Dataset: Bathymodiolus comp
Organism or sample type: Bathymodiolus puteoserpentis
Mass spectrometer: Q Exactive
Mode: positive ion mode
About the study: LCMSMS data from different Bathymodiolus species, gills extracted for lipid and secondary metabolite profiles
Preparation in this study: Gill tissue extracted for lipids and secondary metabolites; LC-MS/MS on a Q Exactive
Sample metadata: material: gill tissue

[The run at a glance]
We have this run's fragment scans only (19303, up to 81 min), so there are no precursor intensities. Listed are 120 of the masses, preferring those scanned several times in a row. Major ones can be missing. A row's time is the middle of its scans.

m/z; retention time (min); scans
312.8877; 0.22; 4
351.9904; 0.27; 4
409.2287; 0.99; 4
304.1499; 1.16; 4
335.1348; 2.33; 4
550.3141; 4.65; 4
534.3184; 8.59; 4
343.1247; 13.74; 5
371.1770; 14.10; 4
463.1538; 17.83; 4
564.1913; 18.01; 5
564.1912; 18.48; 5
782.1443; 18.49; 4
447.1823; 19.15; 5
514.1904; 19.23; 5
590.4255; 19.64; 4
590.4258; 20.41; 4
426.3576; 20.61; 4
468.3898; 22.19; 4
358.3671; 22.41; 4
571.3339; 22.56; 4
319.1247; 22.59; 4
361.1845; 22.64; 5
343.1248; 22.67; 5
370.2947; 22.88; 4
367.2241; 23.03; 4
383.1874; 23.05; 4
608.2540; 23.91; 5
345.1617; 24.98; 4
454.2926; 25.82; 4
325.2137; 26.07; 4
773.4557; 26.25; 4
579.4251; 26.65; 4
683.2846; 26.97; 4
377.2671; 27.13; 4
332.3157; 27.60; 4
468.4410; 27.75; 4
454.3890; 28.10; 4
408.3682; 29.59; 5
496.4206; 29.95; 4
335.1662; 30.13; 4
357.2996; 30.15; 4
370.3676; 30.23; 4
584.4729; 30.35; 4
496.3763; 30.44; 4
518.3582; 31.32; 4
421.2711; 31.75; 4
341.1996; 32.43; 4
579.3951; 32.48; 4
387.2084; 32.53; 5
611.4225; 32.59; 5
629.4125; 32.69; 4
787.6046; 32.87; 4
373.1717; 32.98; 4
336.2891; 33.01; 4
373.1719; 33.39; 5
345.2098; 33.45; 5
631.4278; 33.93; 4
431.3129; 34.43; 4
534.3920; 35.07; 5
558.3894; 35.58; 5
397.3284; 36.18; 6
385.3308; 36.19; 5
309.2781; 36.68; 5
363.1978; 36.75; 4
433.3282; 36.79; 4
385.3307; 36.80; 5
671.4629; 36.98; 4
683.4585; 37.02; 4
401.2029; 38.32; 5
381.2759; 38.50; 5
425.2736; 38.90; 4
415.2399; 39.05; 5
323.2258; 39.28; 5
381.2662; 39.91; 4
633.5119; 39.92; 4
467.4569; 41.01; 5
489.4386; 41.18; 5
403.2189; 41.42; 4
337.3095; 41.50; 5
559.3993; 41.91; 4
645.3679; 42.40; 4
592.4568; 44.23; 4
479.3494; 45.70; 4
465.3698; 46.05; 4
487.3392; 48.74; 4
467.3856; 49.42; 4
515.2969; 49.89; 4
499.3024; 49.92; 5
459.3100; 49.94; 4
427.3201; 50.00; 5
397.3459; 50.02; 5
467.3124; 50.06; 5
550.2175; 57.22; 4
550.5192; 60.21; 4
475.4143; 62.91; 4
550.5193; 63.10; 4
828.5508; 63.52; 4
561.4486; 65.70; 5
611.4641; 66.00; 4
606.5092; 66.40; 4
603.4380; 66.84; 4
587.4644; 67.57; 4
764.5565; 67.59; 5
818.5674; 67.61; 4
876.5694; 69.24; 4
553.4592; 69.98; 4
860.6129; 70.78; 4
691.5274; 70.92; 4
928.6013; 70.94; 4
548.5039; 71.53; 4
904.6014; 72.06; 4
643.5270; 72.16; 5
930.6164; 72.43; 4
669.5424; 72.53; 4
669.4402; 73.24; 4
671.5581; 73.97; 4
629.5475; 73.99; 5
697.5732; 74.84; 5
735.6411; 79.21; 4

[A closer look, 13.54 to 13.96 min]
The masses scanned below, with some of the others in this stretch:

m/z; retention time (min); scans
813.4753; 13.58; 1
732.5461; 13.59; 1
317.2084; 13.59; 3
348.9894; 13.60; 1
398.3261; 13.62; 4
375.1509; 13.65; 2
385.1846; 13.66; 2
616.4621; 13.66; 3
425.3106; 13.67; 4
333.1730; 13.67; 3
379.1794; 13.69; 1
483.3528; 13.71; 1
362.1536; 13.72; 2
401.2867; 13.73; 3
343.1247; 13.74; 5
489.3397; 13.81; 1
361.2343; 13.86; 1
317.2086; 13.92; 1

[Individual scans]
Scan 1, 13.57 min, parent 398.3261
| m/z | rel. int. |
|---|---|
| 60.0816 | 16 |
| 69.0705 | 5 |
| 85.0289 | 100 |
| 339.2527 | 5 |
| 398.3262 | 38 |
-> Fragments are those of a acylcarnitine. Mass fits CAR 16:1, C23H43NO4, as [M+H]+. The chain is known only by its carbons and double bonds.
Peaks: m/z 60.0816 C3H10N+ | m/z 69.0705 C5H9+ | m/z 85.0289 C4H5O2+ | m/z 398.3262 C23H44NO4+ precursor

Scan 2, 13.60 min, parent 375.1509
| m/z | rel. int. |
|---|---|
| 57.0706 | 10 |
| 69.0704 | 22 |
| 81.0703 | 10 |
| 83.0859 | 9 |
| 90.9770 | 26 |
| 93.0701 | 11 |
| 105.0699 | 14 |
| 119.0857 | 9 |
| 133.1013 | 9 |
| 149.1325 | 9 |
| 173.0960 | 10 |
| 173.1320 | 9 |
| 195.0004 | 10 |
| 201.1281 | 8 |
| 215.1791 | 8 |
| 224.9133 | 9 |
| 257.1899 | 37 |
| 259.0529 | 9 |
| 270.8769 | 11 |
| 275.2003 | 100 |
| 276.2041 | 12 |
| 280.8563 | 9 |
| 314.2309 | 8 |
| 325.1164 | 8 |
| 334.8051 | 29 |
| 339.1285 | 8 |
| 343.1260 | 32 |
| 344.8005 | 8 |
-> Precursor loses CH4O to 343.1260. Fragments with one fitting formula: 149.1325 C11H17+, 133.1013 C10H13+, 119.0857 C9H11+, 105.0699 C8H9+, 93.0701 C7H9+, 83.0859 C6H11+, 81.0703 C6H9+, 69.0704 C5H9+. No confident formula. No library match.

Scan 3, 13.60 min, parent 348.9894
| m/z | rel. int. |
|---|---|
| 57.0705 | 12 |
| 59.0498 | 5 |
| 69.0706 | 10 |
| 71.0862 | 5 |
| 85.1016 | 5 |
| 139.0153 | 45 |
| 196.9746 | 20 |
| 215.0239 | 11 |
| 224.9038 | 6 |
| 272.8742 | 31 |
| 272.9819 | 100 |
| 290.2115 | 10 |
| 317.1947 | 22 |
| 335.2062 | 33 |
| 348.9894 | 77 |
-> Likely Tris(1-chloro-2-propyl)phosphate, CC(CCl)OP(=O)(OC(C)CCl)OC(C)CCl or a close isomer (C9H18Cl3O4P, [M+Na]+). Confidence 0.78.
Ranked candidates for C9H18Cl3O4P [M+Na]+: Tris(1-chloro-2-propyl)phosphate, CC(CCl)OP(=O)(OC(C)CCl)OC(C)CCl, p=46% | Tris(3-chloropropyl) phosphate, O=P(OCCCCl)(OCCCCl)OCCCCl, p=9% | Tris(2-chloropropyl) phosphate, CC(Cl)COP(=O)(OCC(C)Cl)OCC(C)Cl, p=6% | bis(1-chloropropan-2-yl) 2-chloropropyl phosphate, CC(Cl)COP(=O)(OC(C)CCl)OC(C)CCl, p=5% | something else, p=34%
Peaks: m/z 57.0705 C4H9+ | m/z 59.0498 C3H7O+ | m/z 69.0706 C5H9+ | m/z 71.0862 C5H11+ | m/z 85.1016 C6H13+ | m/z 224.9038 C3H5Cl3O3P+ (C6H13NaO lost) | m/z 272.9819 C6H13Cl2NaO4P+ (C3H5Cl lost) | m/z 348.9894 C9H18Cl3NaO4P+ precursor

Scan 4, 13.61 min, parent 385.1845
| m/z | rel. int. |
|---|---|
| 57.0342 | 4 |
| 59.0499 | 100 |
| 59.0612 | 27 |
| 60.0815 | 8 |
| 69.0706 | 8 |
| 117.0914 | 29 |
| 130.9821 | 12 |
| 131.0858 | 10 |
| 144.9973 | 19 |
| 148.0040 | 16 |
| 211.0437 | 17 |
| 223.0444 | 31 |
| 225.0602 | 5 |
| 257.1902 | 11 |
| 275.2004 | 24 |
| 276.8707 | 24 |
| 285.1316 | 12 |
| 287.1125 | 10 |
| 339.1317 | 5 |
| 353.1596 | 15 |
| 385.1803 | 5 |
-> Precursor loses CH4O to 353.1596. Fragments with one fitting formula: 131.0858 C10H11+, 117.0914 C6H13O2+, 69.0706 C5H9+, 60.0815 C3H10N+. No confident formula. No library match.

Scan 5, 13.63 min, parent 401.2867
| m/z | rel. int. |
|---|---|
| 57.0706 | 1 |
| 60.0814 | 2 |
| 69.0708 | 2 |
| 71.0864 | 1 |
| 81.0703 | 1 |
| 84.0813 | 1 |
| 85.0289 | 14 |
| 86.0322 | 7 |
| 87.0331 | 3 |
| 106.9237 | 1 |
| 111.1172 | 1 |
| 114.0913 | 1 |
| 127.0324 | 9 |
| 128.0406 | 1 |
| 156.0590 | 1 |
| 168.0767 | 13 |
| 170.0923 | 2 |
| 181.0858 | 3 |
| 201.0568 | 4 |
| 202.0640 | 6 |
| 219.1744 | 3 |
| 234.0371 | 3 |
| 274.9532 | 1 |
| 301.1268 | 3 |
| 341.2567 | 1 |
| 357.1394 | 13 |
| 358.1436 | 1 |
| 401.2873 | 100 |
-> Fragments with one fitting formula: 170.0923 C7H12N3O2+, 168.0767 C7H10N3O2+, 114.0913 C6H12NO+, 85.0289 C4H5O2+, 60.0814 C3H10N+, 57.0706 C4H9+. No confident formula. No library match.

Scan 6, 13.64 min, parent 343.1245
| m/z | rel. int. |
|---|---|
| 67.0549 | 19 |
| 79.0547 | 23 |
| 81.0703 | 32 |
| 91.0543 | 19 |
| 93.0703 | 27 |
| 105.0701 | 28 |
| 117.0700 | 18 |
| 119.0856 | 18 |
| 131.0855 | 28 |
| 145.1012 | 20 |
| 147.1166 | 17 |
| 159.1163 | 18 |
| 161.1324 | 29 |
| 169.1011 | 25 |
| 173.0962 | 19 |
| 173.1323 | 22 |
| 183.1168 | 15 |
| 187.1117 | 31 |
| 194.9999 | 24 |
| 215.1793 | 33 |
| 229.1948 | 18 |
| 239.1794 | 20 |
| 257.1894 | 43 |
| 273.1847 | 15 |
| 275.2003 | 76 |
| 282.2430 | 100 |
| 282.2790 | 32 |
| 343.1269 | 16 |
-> Fragments with one fitting formula: 161.1324 C12H17+, 145.1012 C11H13+, 131.0855 C10H11+, 119.0856 C9H11+, 117.0700 C9H9+, 105.0701 C8H9+, 93.0703 C7H9+, 91.0543 C7H7+, 81.0703 C6H9+, 79.0547 C6H7+, 67.0549 C5H7+. No confident formula. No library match.

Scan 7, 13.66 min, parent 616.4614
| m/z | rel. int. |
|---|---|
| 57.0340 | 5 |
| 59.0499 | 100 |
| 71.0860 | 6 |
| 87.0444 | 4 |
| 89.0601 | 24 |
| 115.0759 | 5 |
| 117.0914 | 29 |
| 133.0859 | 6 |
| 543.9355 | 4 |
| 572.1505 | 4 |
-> PPG (10), CC(O)COC(C)COC(C)COC(C)COC(C)COC(C)COC(C)COC(C)COC(C)COC(C)CO or a close isomer (C30H62O11, [M+NH4]+). Confidence 0.95.
Ranked candidates for C30H62O11 [M+NH4]+: PPG (10), CC(O)COC(C)COC(C)COC(C)COC(C)COC(C)COC(C)COC(C)COC(C)COC(C)CO, p=34% | something else, p=66%
Peaks: m/z 57.0340 C3H5O+ | m/z 59.0499 C3H7O+ | m/z 71.0860 C5H11+ | m/z 87.0444 C4H7O2+ | m/z 89.0601 C4H9O2+ | m/z 115.0759 C6H11O2+ | m/z 117.0914 C6H13O2+ | m/z 133.0859 C6H13O3+

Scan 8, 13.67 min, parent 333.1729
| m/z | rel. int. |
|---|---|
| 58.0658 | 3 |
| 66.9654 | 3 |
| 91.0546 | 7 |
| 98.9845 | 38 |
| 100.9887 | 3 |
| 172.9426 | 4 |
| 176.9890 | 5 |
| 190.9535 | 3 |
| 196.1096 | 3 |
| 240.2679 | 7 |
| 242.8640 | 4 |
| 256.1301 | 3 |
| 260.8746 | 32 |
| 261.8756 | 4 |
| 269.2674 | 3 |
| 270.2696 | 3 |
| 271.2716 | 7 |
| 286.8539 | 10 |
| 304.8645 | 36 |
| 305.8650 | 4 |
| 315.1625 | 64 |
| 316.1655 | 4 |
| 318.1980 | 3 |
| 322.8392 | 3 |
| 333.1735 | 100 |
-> Precursor loses H2O to 315.1625. Fragments with one fitting formula: 91.0546 C7H7+. No confident formula. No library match.

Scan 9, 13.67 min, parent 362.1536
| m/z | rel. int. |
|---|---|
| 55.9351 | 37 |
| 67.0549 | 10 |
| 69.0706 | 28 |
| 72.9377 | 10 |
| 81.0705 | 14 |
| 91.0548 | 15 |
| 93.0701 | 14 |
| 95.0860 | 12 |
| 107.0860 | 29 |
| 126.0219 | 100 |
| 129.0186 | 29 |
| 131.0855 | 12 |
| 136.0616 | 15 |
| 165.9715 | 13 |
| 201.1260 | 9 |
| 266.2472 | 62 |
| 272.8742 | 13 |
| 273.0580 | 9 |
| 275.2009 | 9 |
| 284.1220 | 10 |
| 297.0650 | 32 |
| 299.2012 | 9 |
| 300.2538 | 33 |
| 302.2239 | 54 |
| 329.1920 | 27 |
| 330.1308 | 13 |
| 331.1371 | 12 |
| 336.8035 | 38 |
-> Fragments with one fitting formula: 131.0855 C10H11+, 129.0186 C5H5O4+, 107.0860 C8H11+, 95.0860 C7H11+, 93.0701 C7H9+, 91.0548 C7H7+, 81.0705 C6H9+, 69.0706 C5H9+, 67.0549 C5H7+. No confident formula. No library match.

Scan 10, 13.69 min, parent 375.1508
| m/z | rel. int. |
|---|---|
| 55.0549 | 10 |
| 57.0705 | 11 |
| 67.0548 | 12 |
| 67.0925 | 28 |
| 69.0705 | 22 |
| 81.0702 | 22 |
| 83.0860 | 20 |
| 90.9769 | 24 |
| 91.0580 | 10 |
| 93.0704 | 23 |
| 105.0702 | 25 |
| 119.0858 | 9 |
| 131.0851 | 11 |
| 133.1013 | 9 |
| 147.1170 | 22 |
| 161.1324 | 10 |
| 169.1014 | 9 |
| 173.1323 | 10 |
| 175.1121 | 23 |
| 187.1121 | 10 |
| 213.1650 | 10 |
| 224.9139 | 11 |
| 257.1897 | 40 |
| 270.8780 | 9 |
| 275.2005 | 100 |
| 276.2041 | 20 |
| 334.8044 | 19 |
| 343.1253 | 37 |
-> Precursor loses CH4O to 343.1253. Fragments with one fitting formula: 169.1014 C13H13+, 161.1324 C12H17+, 147.1170 C11H15+, 133.1013 C10H13+, 119.0858 C9H11+, 105.0702 C8H9+, 93.0704 C7H9+, 83.0860 C6H11+, 81.0702 C6H9+, 69.0705 C5H9+, 67.0548 C5H7+, 57.0705 C4H9+, 55.0549 C4H7+. No confident formula. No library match.

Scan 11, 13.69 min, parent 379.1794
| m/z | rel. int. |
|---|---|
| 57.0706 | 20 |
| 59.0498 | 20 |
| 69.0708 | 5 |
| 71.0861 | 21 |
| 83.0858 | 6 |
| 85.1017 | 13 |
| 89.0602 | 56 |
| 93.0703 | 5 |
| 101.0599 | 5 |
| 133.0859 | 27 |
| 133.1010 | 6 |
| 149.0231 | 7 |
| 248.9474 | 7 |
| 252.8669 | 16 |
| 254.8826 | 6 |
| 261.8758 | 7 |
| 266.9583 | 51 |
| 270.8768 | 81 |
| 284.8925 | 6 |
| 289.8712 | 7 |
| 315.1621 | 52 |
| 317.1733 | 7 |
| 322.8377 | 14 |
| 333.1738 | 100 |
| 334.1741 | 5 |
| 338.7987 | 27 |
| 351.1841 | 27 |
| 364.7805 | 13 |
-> Fragments with one fitting formula: 133.1010 C10H13+, 133.0859 C6H13O3+, 101.0599 C5H9O2+, 93.0703 C7H9+, 89.0602 C4H9O2+, 85.1017 C6H13+, 83.0858 C6H11+, 71.0861 C5H11+, 59.0498 C3H7O+, 57.0706 C4H9+. No confident formula. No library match.

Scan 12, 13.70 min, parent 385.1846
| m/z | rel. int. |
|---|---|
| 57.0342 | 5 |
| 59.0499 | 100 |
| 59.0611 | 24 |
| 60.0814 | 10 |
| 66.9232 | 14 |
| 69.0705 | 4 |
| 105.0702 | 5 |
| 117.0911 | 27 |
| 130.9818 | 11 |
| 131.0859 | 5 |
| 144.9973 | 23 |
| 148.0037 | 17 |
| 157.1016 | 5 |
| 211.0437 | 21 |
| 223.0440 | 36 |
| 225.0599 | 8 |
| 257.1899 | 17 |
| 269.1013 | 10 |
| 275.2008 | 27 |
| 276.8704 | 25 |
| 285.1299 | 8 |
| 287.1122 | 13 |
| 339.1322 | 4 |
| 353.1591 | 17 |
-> Precursor loses CH4O to 353.1591. Fragments with one fitting formula: 117.0911 C6H13O2+, 60.0814 C3H10N+. No confident formula. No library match.

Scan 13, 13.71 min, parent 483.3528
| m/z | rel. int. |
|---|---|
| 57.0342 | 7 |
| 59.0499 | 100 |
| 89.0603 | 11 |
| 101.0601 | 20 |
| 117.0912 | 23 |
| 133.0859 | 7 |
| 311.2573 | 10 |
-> [M+H]+ of C24H50O9; best candidate, uncertain: PPG (8), CC(O)COC(C)COC(C)COC(C)COC(C)COC(C)COC(C)COC(C)CO. Confidence 0.57. Class: Organooxygen compounds.
Ranked candidates for C24H50O9 [M+H]+: PPG (8), CC(O)COC(C)COC(C)COC(C)COC(C)COC(C)COC(C)COC(C)CO, p=57% | something else, p=43%
Peaks: m/z 57.0342 C3H5O+ | m/z 59.0499 C3H7O+ | m/z 89.0603 C4H9O2+ | m/z 101.0601 C5H9O2+ | m/z 117.0912 C6H13O2+ | m/z 133.0859 C6H13O3+

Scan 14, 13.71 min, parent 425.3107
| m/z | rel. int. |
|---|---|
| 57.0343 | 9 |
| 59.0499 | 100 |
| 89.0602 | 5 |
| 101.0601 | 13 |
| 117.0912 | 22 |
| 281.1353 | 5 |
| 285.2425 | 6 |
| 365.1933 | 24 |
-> [M+H]+ of C21H44O8, probably PPG (7), CC(O)COC(C)COC(C)COC(C)COC(C)COC(C)COC(C)CO. Confidence 0.70. Class: Organooxygen compounds.
Ranked candidates for C21H44O8 [M+H]+: PPG (7), CC(O)COC(C)COC(C)COC(C)COC(C)COC(C)COC(C)CO, p=70% | something else, p=30%
Peaks: m/z 57.0343 C3H5O+ | m/z 59.0499 C3H7O+ | m/z 89.0602 C4H9O2+ | m/z 101.0601 C5H9O2+ | m/z 117.0912 C6H13O2+

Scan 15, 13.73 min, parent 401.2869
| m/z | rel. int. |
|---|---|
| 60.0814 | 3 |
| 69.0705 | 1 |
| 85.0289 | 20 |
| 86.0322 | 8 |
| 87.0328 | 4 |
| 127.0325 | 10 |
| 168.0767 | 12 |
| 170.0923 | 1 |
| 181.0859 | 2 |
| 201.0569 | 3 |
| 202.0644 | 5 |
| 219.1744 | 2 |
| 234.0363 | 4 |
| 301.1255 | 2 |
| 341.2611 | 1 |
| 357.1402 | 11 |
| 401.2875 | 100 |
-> Fragments with one fitting formula: 170.0923 C7H12N3O2+, 168.0767 C7H10N3O2+, 85.0289 C4H5O2+, 69.0705 C5H9+, 60.0814 C3H10N+. No confident formula. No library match.

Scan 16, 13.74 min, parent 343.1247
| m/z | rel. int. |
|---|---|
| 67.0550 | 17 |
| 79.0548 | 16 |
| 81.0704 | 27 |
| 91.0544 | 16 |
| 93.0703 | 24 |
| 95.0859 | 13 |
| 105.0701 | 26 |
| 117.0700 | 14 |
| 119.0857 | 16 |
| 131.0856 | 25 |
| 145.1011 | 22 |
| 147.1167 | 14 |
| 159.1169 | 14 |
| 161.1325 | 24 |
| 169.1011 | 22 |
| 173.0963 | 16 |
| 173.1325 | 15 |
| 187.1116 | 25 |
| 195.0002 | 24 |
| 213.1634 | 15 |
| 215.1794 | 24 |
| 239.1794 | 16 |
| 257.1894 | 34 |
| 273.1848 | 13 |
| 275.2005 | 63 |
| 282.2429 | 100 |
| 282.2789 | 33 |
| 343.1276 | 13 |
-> Fragments with one fitting formula: 161.1325 C12H17+, 159.1169 C12H15+, 145.1011 C11H13+, 131.0856 C10H11+, 119.0857 C9H11+, 117.0700 C9H9+, 105.0701 C8H9+, 95.0859 C7H11+, 93.0703 C7H9+, 91.0544 C7H7+, 81.0704 C6H9+, 79.0548 C6H7+, 67.0550 C5H7+. No confident formula. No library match.

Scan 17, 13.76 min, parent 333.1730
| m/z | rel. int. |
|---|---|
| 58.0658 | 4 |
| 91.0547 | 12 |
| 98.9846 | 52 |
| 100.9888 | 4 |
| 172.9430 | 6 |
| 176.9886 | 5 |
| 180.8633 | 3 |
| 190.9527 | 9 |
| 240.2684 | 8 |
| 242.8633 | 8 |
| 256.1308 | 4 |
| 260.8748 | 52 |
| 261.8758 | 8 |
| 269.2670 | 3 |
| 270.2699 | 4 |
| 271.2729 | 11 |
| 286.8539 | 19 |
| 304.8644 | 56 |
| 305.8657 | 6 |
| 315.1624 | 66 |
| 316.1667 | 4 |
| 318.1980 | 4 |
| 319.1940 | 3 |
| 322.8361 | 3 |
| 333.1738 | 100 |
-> Precursor loses H2O to 315.1624. Fragments with one fitting formula: 91.0547 C7H7+, 58.0658 C3H8N+. No confident formula. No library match.

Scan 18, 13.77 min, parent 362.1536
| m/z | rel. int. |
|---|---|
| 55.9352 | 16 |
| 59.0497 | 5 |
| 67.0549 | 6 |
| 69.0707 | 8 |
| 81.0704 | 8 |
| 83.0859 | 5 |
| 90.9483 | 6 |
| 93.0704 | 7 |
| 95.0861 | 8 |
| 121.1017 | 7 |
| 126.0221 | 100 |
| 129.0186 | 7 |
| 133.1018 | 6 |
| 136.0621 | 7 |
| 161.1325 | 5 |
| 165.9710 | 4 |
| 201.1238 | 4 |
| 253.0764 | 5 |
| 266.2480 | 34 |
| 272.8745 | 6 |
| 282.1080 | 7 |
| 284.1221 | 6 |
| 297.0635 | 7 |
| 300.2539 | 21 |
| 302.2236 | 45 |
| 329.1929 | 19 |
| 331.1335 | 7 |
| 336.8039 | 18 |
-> Fragments with one fitting formula: 136.0621 C5H6N5+, 133.1018 C10H13+, 129.0186 C5H5O4+, 121.1017 C9H13+, 95.0861 C7H11+, 93.0704 C7H9+, 81.0704 C6H9+, 67.0549 C5H7+, 59.0497 C3H7O+. No confident formula. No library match.

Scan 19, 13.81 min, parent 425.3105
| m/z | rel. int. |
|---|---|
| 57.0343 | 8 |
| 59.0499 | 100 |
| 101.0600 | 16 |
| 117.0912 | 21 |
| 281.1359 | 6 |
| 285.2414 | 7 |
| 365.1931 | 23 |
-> [M+H]+ of C21H44O8; best candidate, uncertain: PPG (7), CC(O)COC(C)COC(C)COC(C)COC(C)COC(C)COC(C)CO. Confidence 0.70. Class: Organooxygen compounds.
Ranked candidates for C21H44O8 [M+H]+: PPG (7), CC(O)COC(C)COC(C)COC(C)COC(C)COC(C)COC(C)CO, p=70% | something else, p=30%
Peaks: m/z 57.0343 C3H5O+ | m/z 59.0499 C3H7O+ | m/z 101.0600 C5H9O2+ | m/z 117.0912 C6H13O2+

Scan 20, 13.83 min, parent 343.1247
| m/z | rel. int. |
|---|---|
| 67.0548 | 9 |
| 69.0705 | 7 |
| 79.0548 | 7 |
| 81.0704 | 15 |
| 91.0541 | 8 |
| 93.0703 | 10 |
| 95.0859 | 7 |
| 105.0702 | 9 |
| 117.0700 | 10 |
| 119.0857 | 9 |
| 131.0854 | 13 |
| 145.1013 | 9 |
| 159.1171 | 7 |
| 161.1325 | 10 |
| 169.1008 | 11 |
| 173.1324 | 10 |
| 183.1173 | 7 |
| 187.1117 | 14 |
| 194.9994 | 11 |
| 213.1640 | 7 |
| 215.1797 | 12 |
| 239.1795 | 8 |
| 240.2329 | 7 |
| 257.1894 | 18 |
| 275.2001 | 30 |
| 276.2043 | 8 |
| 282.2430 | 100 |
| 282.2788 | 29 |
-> Fragments with one fitting formula: 161.1325 C12H17+, 145.1013 C11H13+, 131.0854 C10H11+, 119.0857 C9H11+, 117.0700 C9H9+, 105.0702 C8H9+, 95.0859 C7H11+, 93.0703 C7H9+, 91.0541 C7H7+, 81.0704 C6H9+, 79.0548 C6H7+, 69.0705 C5H9+, 67.0548 C5H7+. No confident formula. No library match.

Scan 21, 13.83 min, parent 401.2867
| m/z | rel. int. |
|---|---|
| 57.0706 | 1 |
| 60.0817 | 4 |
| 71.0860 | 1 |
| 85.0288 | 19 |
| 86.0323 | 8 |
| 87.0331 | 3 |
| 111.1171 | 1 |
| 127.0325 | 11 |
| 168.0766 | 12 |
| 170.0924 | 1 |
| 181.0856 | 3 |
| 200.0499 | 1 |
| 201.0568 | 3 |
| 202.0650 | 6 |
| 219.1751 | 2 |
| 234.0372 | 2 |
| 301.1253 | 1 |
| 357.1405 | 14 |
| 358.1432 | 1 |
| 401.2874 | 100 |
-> Fragments with one fitting formula: 85.0288 C4H5O2+, 57.0706 C4H9+. No confident formula. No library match.

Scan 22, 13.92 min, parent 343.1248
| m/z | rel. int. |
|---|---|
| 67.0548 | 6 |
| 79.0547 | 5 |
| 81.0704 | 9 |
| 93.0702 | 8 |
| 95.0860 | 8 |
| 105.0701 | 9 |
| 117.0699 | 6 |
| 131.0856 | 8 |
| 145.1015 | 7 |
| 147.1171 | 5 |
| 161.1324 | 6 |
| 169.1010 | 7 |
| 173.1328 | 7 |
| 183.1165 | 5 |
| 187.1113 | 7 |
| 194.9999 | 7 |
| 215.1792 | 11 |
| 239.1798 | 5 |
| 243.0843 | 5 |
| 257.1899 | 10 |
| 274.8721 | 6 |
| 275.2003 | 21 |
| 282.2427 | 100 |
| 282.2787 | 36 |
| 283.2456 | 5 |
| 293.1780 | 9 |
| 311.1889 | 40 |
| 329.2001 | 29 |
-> Fragments with one fitting formula: 161.1324 C12H17+, 147.1171 C11H15+, 145.1015 C11H13+, 131.0856 C10H11+, 117.0699 C9H9+, 105.0701 C8H9+, 95.0860 C7H11+, 93.0702 C7H9+, 81.0704 C6H9+, 67.0548 C5H7+. No confident formula. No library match.

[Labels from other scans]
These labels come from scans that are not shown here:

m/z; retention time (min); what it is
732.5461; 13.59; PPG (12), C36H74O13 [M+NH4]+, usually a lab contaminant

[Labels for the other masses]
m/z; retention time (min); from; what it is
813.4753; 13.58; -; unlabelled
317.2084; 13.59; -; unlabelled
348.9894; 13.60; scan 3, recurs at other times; likely Tris(1-chloro-2-propyl)phosphate or an isomer, C9H18Cl3O4P [M+Na]+, usually a lab contaminant (perhaps background, or a peak's tail)
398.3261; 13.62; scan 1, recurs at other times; CAR 16:1, C23H43NO4 [M+H]+ (perhaps background, or a peak's tail)
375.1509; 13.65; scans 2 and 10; unlabelled
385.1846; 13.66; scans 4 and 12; unlabelled
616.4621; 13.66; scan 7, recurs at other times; PPG (10) or an isomer, C30H62O11 [M+NH4]+, usually a lab contaminant (perhaps background, or a peak's tail)
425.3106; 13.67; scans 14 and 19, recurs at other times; likely PPG (7), C21H44O8 [M+H]+, usually a lab contaminant (perhaps background, or a peak's tail)
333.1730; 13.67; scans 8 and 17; unlabelled
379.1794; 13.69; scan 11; unlabelled
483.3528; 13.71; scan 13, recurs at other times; tentatively PPG (8), C24H50O9 [M+H]+, usually a lab contaminant (perhaps background, or a peak's tail)
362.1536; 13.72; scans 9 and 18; unlabelled
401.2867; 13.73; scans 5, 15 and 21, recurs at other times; unlabelled (perhaps background, or a peak's tail)
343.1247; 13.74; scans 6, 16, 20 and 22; unlabelled
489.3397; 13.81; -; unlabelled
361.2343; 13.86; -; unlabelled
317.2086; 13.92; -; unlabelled